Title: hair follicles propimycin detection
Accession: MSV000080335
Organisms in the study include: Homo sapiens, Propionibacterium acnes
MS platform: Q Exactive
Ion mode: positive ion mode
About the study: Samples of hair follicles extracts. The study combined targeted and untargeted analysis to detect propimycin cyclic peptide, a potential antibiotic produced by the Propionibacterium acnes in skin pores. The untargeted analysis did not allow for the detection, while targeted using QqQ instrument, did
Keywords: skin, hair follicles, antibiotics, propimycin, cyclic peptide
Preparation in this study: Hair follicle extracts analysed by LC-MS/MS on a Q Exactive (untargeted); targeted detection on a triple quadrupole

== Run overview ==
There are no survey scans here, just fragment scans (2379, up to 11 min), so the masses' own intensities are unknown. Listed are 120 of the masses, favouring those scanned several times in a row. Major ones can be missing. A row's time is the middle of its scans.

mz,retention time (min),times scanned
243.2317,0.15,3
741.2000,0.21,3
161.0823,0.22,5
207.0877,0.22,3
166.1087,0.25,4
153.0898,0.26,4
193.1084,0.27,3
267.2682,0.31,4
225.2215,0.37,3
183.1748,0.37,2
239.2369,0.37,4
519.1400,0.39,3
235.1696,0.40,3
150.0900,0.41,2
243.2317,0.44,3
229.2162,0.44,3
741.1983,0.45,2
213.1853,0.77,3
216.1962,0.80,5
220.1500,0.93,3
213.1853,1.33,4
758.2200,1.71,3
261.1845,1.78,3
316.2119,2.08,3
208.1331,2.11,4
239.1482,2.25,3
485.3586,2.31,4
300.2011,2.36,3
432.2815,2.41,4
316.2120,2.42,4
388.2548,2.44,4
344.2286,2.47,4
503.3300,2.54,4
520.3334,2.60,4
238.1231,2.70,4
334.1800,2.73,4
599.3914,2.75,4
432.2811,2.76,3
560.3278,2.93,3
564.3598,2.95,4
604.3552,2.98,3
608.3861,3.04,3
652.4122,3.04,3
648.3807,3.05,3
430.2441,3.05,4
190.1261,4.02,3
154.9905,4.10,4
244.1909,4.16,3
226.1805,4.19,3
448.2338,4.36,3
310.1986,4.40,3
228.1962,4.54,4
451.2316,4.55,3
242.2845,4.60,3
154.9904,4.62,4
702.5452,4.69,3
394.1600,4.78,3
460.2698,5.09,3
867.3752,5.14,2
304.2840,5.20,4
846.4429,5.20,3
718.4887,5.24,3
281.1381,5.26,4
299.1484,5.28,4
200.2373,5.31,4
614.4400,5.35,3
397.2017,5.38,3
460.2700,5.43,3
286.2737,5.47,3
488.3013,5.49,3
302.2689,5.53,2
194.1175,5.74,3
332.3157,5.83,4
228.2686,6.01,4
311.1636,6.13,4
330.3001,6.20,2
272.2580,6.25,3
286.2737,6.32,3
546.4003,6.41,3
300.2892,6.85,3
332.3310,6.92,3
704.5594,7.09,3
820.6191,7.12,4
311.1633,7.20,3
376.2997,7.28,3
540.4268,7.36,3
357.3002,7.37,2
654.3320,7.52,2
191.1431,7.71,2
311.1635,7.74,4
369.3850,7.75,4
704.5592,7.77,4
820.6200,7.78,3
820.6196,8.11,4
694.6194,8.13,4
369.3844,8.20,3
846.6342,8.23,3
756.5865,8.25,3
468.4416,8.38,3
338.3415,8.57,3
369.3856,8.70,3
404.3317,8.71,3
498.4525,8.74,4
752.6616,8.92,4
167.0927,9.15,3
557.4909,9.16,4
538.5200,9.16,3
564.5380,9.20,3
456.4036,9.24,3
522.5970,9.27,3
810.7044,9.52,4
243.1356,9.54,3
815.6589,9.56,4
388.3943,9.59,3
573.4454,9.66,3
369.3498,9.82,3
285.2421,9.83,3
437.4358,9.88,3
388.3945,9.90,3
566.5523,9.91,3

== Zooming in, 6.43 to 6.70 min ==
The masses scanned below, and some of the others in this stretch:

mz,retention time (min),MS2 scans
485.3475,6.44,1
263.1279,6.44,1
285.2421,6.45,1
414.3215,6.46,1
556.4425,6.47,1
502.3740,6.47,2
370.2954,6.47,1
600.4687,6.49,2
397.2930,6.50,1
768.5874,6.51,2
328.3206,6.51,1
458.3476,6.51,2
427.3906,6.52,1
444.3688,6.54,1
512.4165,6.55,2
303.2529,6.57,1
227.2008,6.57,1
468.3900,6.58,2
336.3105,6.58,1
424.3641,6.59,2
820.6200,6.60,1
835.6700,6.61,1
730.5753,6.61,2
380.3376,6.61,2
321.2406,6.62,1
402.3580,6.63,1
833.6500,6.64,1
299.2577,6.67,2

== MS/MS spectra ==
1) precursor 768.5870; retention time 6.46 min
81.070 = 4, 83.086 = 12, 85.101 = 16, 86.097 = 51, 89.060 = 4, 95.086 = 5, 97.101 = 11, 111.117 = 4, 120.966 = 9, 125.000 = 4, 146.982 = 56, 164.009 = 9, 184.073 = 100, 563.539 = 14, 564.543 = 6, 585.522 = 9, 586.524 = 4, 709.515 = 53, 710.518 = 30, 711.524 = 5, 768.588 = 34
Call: Best ion formula, uncertain: C42H84NNaO7P+. Estimated probability 0.85. Class: Glycerophospholipids.
Peak assignments: 768.588: C42H84NNaO7P+ (precursor) | 709.515: C39H75NaO7P+ (C3H9N lost) | 164.009: C2H8NNaO4P+ | 146.982: C2H5NaO4P+ | 111.117: C8H15+ | 97.101: C7H13+ | 95.086: C7H11+ | 86.097: C5H12N+ | 85.101: C6H13+ | 83.086: C6H11+

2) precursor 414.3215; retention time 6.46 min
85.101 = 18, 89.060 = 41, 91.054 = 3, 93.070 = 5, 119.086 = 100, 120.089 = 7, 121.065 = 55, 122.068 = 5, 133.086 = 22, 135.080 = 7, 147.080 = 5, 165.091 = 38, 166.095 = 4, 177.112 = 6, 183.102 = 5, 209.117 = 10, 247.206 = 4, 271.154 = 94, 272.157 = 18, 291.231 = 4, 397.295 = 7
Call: Tentatively nonoxynol 4, CCCCCCCCCc1ccc(OCCOCCOCCOCCO)cc1 or a related isomer (C23H40O5, [M+NH4]+). Estimated probability 0.50.
Ranked candidates for C23H40O5 [M+NH4]+: nonoxynol 4, CCCCCCCCCc1ccc(OCCOCCOCCOCCO)cc1: 0.08 | CCCCCCC(C)(C)c1ccc(OCCOCCOCCOCCO)cc1: 0.05 | other: 0.87
Peak assignments: 397.295: C23H41O5+ (NH3 lost) | 271.154: C14H23O5+ | 209.117: C12H17O3+ | 183.102: C10H15O3+ | 165.091: C10H13O2+ | 147.080: C10H11O+ | 135.080: C9H11O+ | 121.065: C8H9O+ | 119.086: C9H11+ | 93.070: C7H9+ | 85.101: C6H13+

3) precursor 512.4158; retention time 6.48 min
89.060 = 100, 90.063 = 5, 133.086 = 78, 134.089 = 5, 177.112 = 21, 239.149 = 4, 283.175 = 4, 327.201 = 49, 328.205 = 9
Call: C26H58NO8+; most likely C26H54O8 as [M+NH4]+. No structure assigned. Estimated probability 0.95. Class: Organooxygen compounds.
Peak assignments: 327.201: C14H31O8+ | 283.175: C12H27O7+ | 239.149: C10H23O6+ | 177.112: C8H17O4+ | 133.086: C6H13O3+ | 89.060: C4H9O2+

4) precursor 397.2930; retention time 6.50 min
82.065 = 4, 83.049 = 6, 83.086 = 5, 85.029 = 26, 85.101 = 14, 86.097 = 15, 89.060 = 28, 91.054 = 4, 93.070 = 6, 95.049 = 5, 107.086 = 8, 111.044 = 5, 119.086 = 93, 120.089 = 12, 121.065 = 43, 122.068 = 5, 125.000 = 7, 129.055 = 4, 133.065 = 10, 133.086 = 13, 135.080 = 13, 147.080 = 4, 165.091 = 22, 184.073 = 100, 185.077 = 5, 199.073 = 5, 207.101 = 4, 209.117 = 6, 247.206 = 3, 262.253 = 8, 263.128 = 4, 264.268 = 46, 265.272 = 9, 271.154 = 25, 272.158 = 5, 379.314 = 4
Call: Elutes with scan 2, and the two masses fit one molecule, C23H40O5, as [M+NH4]+ there and [M+H]+ here. From this scan alone: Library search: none. Formula: undetermined. Small ions: 119.086 C9H11+, 107.086 C8H11+, 93.070 C7H9+, 89.060 C4H9O2+, 86.097 C5H12N+, 85.101 C6H13+, 85.029 C4H5O2+. Commonly read as 89.060 (polyethylene glycol unit), though other structures fit.

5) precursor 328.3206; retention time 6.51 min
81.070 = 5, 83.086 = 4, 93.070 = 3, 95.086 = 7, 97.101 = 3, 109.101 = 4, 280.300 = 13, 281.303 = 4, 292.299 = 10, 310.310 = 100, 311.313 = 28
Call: C20H42NO2+; most likely C20H41NO2 as [M+H]+. No structure assigned. Estimated probability 0.97. Class: Organooxygen compounds.
Peak assignments: 310.310: C20H40NO+ (H2O lost) | 292.299: C20H38N+ (2 H2O lost) | 280.300: C19H38N+ (CH4O2 lost) | 95.086: C7H11+ | 83.086: C6H11+ | 81.070: C6H9+

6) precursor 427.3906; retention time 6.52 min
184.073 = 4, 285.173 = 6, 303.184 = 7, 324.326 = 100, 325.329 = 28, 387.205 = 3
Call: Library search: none. Formula candidates: C25H51N2O3+ 0.16.

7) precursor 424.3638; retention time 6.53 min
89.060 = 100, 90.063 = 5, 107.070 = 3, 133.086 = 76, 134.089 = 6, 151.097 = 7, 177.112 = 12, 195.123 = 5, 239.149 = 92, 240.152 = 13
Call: Likely Laureth-5, CCCCCCCCCCCCOCCOCCOCCOCCOCCO or a close isomer (C22H46O6, [M+NH4]+). Estimated probability 0.78. Class: Organooxygen compounds.
Ranked candidates for C22H46O6 [M+NH4]+: Laureth-5, CCCCCCCCCCCCOCCOCCOCCOCCOCCO: 0.49 | CCCCCCCCCCC(C)OCCOCCOCCOCCOCCO: 0.17 | CCCCCCCCCC(CC)OCCOCCOCCOCCOCCO: 0.09 | CCCCCCCC(CCCC)OCCOCCOCCOCCOCCO: 0.04 | other: 0.21
Peak assignments: 239.149: C10H23O6+ | 195.123: C8H19O5+ | 151.097: C6H15O4+

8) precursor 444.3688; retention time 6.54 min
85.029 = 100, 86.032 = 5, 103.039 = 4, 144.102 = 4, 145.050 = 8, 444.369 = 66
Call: [M+H]+ of CAR 18:0;O, C25H49NO5 (rule-based lipid annotation). Only the carbons, unsaturation and extra oxygens of the chain are known.
Peak assignments: 444.369: C25H50NO5+ (precursor) | 145.050: C6H9O4+ | 144.102: C7H14NO2+ | 85.029: C4H5O2+

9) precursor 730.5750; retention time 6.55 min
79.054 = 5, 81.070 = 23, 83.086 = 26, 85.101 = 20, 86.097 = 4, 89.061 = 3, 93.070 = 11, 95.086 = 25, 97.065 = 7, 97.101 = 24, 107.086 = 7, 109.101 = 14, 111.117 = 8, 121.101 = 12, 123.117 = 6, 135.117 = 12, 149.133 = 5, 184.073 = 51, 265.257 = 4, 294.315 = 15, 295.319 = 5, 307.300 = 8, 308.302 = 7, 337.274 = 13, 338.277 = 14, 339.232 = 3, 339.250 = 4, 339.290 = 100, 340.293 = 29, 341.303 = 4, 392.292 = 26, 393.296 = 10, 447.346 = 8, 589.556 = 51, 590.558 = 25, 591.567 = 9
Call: Composition C41H81NO7P+; not identified further. Estimated probability 0.99. Class: Glycerophospholipids.
Peak assignments: 589.556: C39H73O3+ | 339.290: C21H39O3+ | 337.274: C21H37O3+ | 307.300: C21H39O+ | 294.315: C20H40N+ | 184.073: C5H15NO4P+ | 149.133: C11H17+ | 135.117: C10H15+ | 123.117: C9H15+ | 121.101: C9H13+ | 111.117: C8H15+ | 109.101: C8H13+ | 107.086: C8H11+ | 97.101: C7H13+ | 97.065: C6H9O+ | 95.086: C7H11+ | 93.070: C7H9+ | 86.097: C5H12N+ | 85.101: C6H13+ | 83.086: C6H11+ | 81.070: C6H9+ | 79.054: C6H7+

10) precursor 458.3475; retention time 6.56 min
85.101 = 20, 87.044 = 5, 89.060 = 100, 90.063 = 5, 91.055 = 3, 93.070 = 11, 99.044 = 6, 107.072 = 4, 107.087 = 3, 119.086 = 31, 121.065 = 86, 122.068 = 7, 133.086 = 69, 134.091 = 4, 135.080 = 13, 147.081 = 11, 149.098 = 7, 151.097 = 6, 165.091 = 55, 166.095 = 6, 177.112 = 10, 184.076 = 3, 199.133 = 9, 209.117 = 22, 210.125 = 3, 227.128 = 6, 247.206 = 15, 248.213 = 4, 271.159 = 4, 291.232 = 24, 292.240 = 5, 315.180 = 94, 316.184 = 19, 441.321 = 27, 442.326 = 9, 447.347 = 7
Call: C25H48NO6+; most likely C25H44O6 as [M+NH4]+. No structure assigned. Estimated probability 0.98. Class: Benzene and substituted derivatives.
Ranked candidates for C25H44O6 [M+NH4]+: CCCCCCC(C)(C)c1ccc(OCCOCCOCCOCCOCCO)cc1: 0.28 | CCCCCCCCCc1ccc(OCCOCCOCCOCCOCCO)cc1: 0.14 | other: 0.58
Peak assignments: 441.321: C25H45O6+ (NH3 lost) | 315.180: C16H27O6+ | 247.206: C17H27O+ | 227.128: C12H19O4+ | 209.117: C12H17O3+ | 199.133: C11H19O3+ | 165.091: C10H13O2+ | 151.097: C6H15O4+ | 147.081: C10H11O+ | 135.080: C9H11O+ | 121.065: C8H9O+ | 119.086: C9H11+ | 99.044: C5H7O2+ | 93.070: C7H9+ | 87.044: C4H7O2+ | 85.101: C6H13+

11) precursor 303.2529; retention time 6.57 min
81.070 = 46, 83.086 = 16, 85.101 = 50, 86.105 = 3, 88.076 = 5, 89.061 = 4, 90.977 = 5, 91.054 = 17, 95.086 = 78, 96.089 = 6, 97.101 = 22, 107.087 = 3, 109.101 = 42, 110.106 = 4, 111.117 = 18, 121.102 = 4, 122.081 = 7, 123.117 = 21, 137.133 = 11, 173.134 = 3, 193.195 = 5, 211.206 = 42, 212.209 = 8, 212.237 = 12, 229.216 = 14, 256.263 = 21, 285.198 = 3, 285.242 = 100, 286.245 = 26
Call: Probably MG 14:0, C17H34O4, as [M+H]+. Estimated probability 0.73.
Peak assignments: 285.242: C17H33O3+ (H2O lost) | 229.216: C14H29O2+ (C3H6O2 lost) | 211.206: C14H27O+ (C3H8O3 lost) | 193.195: C14H25+ | 137.133: C10H17+ | 123.117: C9H15+ | 111.117: C8H15+ | 109.101: C8H13+ | 97.101: C7H13+ | 95.086: C7H11+ | 91.054: C7H7+ | 85.101: C6H13+ | 83.086: C6H11+ | 81.070: C6H9+

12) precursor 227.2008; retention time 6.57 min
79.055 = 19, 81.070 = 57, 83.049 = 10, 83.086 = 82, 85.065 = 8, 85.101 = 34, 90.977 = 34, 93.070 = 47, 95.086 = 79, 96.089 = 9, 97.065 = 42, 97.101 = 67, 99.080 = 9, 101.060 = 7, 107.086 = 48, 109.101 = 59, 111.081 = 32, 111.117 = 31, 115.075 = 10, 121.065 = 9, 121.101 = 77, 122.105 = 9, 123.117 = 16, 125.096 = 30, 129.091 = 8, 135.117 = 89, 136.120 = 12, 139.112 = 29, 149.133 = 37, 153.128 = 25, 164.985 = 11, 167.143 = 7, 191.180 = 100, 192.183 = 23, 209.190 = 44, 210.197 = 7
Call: C14H27O2+; most likely C14H26O2 as [M+H]+. No structure assigned. Estimated probability 0.96.
Ranked candidates: delta-Tetradecalactone, CCCCCCCCCC1CCCC(=O)O1 as [M+H]+: 0.13 | gamma-Tetradecalactone, CCCCCCCCCCC1CCC(=O)O1 as [M+H]+: 0.07 | hydroxytetradecanoate, CCCCCCCCCCCC(O)CC(=O)O as [M+H-H2O]+: 0.06 | other: 0.74
Peak assignments: 209.190: C14H25O+ (H2O lost) | 191.180: C14H23+ (2 H2O lost) | 167.143: C11H19O+ (C3H8O lost) | 153.128: C10H17O+ (C4H10O lost) | 149.133: C11H17+ | 139.112: C9H15O+ (C5H12O lost) | 129.091: C7H13O2+ (C7H14 lost) | 125.096: C8H13O+ | 123.117: C9H15+ | 121.101: C9H13+ | 115.075: C6H11O2+ | 111.117: C8H15+ | 111.081: C7H11O+ | 109.101: C8H13+ | 107.086: C8H11+ | 101.060: C5H9O2+ | 99.080: C6H11O+ | 97.101: C7H13+ | 97.065: C6H9O+ | 95.086: C7H11+ | 93.070: C7H9+ | 85.101: C6H13+ | 85.065: C5H9O+ | 83.086: C6H11+ | 83.049: C5H7O+ | 81.070: C6H9+ | 79.055: C6H7+

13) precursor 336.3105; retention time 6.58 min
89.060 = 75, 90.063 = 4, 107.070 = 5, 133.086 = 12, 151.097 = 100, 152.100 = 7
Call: Likely Triethylene Glycol Monododecyl Ether, CCCCCCCCCCCCOCCOCCOCCO or a close isomer (C18H38O4, [M+NH4]+). Estimated probability 0.78. Class: Organooxygen compounds.
Peak assignments: 151.097: C6H15O4+ | 107.070: C4H11O3+

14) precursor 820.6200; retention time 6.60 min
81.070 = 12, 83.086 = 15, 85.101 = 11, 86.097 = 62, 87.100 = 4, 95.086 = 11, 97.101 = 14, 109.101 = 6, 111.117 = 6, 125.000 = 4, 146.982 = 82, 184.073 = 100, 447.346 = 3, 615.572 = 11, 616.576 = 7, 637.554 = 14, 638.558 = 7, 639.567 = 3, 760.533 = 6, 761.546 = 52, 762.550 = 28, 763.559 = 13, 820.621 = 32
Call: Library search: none. Formula: undetermined. Losses from the precursor: C3H9N to 761.546. Small ions: 111.117 C8H15+, 109.101 C8H13+, 97.101 C7H13+, 95.086 C7H11+, 86.097 C5H12N+, 85.101 C6H13+, 83.086 C6H11+, 81.070 C6H9+.

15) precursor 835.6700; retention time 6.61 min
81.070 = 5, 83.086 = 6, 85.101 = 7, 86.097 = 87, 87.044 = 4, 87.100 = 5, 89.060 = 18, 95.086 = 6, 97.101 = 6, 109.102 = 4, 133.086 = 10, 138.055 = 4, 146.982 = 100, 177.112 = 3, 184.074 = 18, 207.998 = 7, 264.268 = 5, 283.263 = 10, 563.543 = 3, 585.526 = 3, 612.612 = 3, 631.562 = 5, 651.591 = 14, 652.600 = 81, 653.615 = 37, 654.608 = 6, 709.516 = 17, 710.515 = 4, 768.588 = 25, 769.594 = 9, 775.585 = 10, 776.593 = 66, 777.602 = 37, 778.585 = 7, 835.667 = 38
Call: C47H93N2NaO6P+; most likely C47H93N2O6P as [M+Na]+. No structure assigned. Estimated probability 0.93. Class: Sphingolipids.
Peak assignments: 835.667: C47H93N2NaO6P+ (precursor) | 776.593: C44H84NNaO6P+ (C3H9N lost) | 283.263: C18H35O2+ | 264.268: C18H34N+ | 207.998: C3H8NNaO6P+ | 146.982: C2H5NaO4P+ | 97.101: C7H13+ | 95.086: C7H11+ | 87.044: C4H7O2+ | 86.097: C5H12N+ | 85.101: C6H13+ | 83.086: C6H11+ | 81.070: C6H9+

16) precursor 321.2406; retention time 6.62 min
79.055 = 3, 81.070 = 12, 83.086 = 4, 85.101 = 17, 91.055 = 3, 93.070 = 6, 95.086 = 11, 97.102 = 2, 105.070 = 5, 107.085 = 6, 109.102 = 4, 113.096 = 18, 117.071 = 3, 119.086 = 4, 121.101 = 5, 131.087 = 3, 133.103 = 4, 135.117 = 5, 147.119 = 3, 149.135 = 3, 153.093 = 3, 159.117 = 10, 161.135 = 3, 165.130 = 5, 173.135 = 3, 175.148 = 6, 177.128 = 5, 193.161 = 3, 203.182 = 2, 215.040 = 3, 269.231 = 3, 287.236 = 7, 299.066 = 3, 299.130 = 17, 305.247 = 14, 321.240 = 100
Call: Best ion formula, uncertain: C18H34NaO3+. This scan alone may not settle the call. Estimated probability 0.85.
Peak assignments: 321.240: C18H34NaO3+ (precursor) | 175.148: C13H19+ | 159.117: C12H15+ | 135.117: C10H15+ | 121.101: C9H13+ | 119.086: C9H11+ | 113.096: C7H13O+ | 109.102: C8H13+ | 107.085: C8H11+ | 105.070: C8H9+ | 97.102: C7H13+ | 95.086: C7H11+ | 93.070: C7H9+ | 91.055: C7H7+ | 85.101: C6H13+ | 83.086: C6H11+ | 81.070: C6H9+ | 79.055: C6H7+

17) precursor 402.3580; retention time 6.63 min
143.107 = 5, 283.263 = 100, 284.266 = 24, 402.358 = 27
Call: Tentatively 2-hexadecanoyloxyethyl-bis(2-hydroxyethyl)-methylazanium, CCCCCCCCCCCCCCCC(=O)OCC[N+](C)(CCO)CCO or a related isomer (C23H48NO4, [M]+). Estimated probability 0.70.
Peak assignments: 402.358: C23H48NO4+ (precursor) | 283.263: C18H35O2+ | 143.107: C8H15O2+

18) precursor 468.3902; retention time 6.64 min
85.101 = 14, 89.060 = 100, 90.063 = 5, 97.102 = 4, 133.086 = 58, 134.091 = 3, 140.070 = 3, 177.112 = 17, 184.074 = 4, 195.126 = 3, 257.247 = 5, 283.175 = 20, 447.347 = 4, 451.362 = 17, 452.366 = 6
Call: C24H54NO7+; most likely C24H50O7 as [M+NH4]+. No structure assigned. Estimated probability 0.82. Class: Organooxygen compounds.
Ranked candidates for C24H50O7 [M+NH4]+: Hexaethylene glycol monododecyl ether, CCCCCCCCCCCCOCCOCCOCCOCCOCCOCCO: 0.35 | CCCCCCCCCCC(C)OCCOCCOCCOCCOCCOCCO (in silico): 0.05 | other: 0.60
Peak assignments: 451.362: C24H51O7+ (NH3 lost) | 283.175: C12H27O7+ | 257.247: C16H33O2+ | 97.102: C7H13+ | 85.101: C6H13+

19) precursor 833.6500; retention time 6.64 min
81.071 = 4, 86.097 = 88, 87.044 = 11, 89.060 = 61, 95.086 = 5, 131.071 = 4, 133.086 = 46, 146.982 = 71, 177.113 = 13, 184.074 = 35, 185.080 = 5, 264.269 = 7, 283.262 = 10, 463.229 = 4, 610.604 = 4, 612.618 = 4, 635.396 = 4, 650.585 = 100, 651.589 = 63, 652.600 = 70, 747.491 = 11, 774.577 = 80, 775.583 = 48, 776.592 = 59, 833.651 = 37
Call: Probably SM 42:3;O2, C47H91N2O6P, as [M+Na]+. Estimated probability 0.86.
Peak assignments: 833.651: C47H91N2NaO6P+ (precursor) | 776.592: C44H84NNaO6P+ (C3H7N lost) | 775.583: C44H83NNaO6P+• | 774.577: C44H82NNaO6P+ (C3H9N lost) | 283.262: C18H35O2+ | 264.269: C18H34N+ | 146.982: C2H5NaO4P+ | 95.086: C7H11+ | 87.044: C4H7O2+ | 86.097: C5H12N+ | 81.071: C6H9+

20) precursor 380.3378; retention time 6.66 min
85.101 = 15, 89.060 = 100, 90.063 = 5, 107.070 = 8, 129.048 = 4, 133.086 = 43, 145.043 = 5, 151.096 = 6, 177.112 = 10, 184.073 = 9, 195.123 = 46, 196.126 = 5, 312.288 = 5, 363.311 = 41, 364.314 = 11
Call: Likely 3,6,9,12-Tetraoxatetracosan-1-ol, CCCCCCCCCCCCOCCOCCOCCOCCO or a close isomer (C20H42O5, [M+NH4]+). Estimated probability 0.71. Class: Organooxygen compounds.
Peak assignments: 363.311: C20H43O5+ (NH3 lost) | 312.288: C19H38NO2+ | 195.123: C8H19O5+ | 151.096: C6H15O4+ | 107.070: C4H11O3+ | 85.101: C6H13+

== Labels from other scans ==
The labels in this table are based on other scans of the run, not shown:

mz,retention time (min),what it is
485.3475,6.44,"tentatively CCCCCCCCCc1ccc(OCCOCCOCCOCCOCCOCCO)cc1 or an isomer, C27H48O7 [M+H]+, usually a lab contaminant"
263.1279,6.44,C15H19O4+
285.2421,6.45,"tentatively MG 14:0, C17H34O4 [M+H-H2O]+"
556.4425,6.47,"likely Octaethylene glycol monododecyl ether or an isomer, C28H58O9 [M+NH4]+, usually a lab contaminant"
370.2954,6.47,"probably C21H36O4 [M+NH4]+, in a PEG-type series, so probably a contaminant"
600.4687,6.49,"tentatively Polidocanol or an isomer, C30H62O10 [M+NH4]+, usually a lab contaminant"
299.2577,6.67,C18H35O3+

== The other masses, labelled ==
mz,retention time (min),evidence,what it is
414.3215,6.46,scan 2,"tentatively nonoxynol 4 or an isomer, C23H40O5 [M+NH4]+, usually a lab contaminant"
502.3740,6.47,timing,"probably [M+NH4]+ of the molecule that gives 485.3475 (tentatively CCCCCCCCCc1ccc(OCCOCCOCCOCCOCCOCCO)cc1 or an isomer), usually a lab contaminant"
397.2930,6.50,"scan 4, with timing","probably [M+H]+ of the molecule that gives 414.3215 (tentatively nonoxynol 4 or an isomer), usually a lab contaminant"
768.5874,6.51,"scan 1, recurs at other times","tentatively C42H84NNaO7P+ (perhaps background, or a peak's tail)"
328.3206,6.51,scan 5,probably C20H41NO2 [M+H]+
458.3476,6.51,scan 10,"probably C25H44O6 [M+NH4]+, in a PEG-type series, so probably a contaminant"
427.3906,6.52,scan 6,no label
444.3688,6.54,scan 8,"CAR 18:0;O, C25H49NO5 [M+H]+"
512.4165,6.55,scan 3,"probably C26H54O8 [M+NH4]+, in a PEG-type series, so probably a contaminant"
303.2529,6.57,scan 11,"likely MG 14:0, C17H34O4 [M+H]+"
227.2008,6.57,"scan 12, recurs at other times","probably C14H26O2 [M+H]+ (perhaps background, or a peak's tail)"
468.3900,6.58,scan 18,"probably C24H50O7 [M+NH4]+, in a PEG-type series, so probably a contaminant"
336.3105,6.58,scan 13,"likely Triethylene Glycol Monododecyl Ether or an isomer, C18H38O4 [M+NH4]+, usually a lab contaminant"
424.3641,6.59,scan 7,"likely Laureth-5 or an isomer, C22H46O6 [M+NH4]+, usually a lab contaminant"
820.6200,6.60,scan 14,no label
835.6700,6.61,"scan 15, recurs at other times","probably C47H93N2O6P [M+Na]+ (perhaps background, or a peak's tail)"
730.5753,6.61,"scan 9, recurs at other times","C41H81NO7P+ (perhaps background, or a peak's tail)"
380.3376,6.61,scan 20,"likely 3,6,9,12-Tetraoxatetracosan-1-ol or an isomer, C20H42O5 [M+NH4]+, usually a lab contaminant"
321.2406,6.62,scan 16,tentatively C18H34NaO3+
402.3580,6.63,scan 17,"tentatively 2-hexadecanoyloxyethyl-bis(2-hydroxyethyl)-methylazanium or an isomer, C23H48NO4 [M]+, usually a lab contaminant"
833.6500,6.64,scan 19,"likely SM 42:3;O2, C47H91N2O6P [M+Na]+"

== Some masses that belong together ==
- At 6.44 min, 2 masses probably come from one molecule, tentatively CCCCCCCCCc1ccc(OCCOCCOCCOCCOCCOCCO)cc1 or an isomer (C27H48O7), usually a lab contaminant: 485.3475 [M+H]+ and 502.3740 [M+NH4]+.
- At 6.46 min, 2 masses probably come from one molecule, tentatively nonoxynol 4 or an isomer (C23H40O5), usually a lab contaminant: 414.3215 [M+NH4]+ and 397.2930 [M+H]+.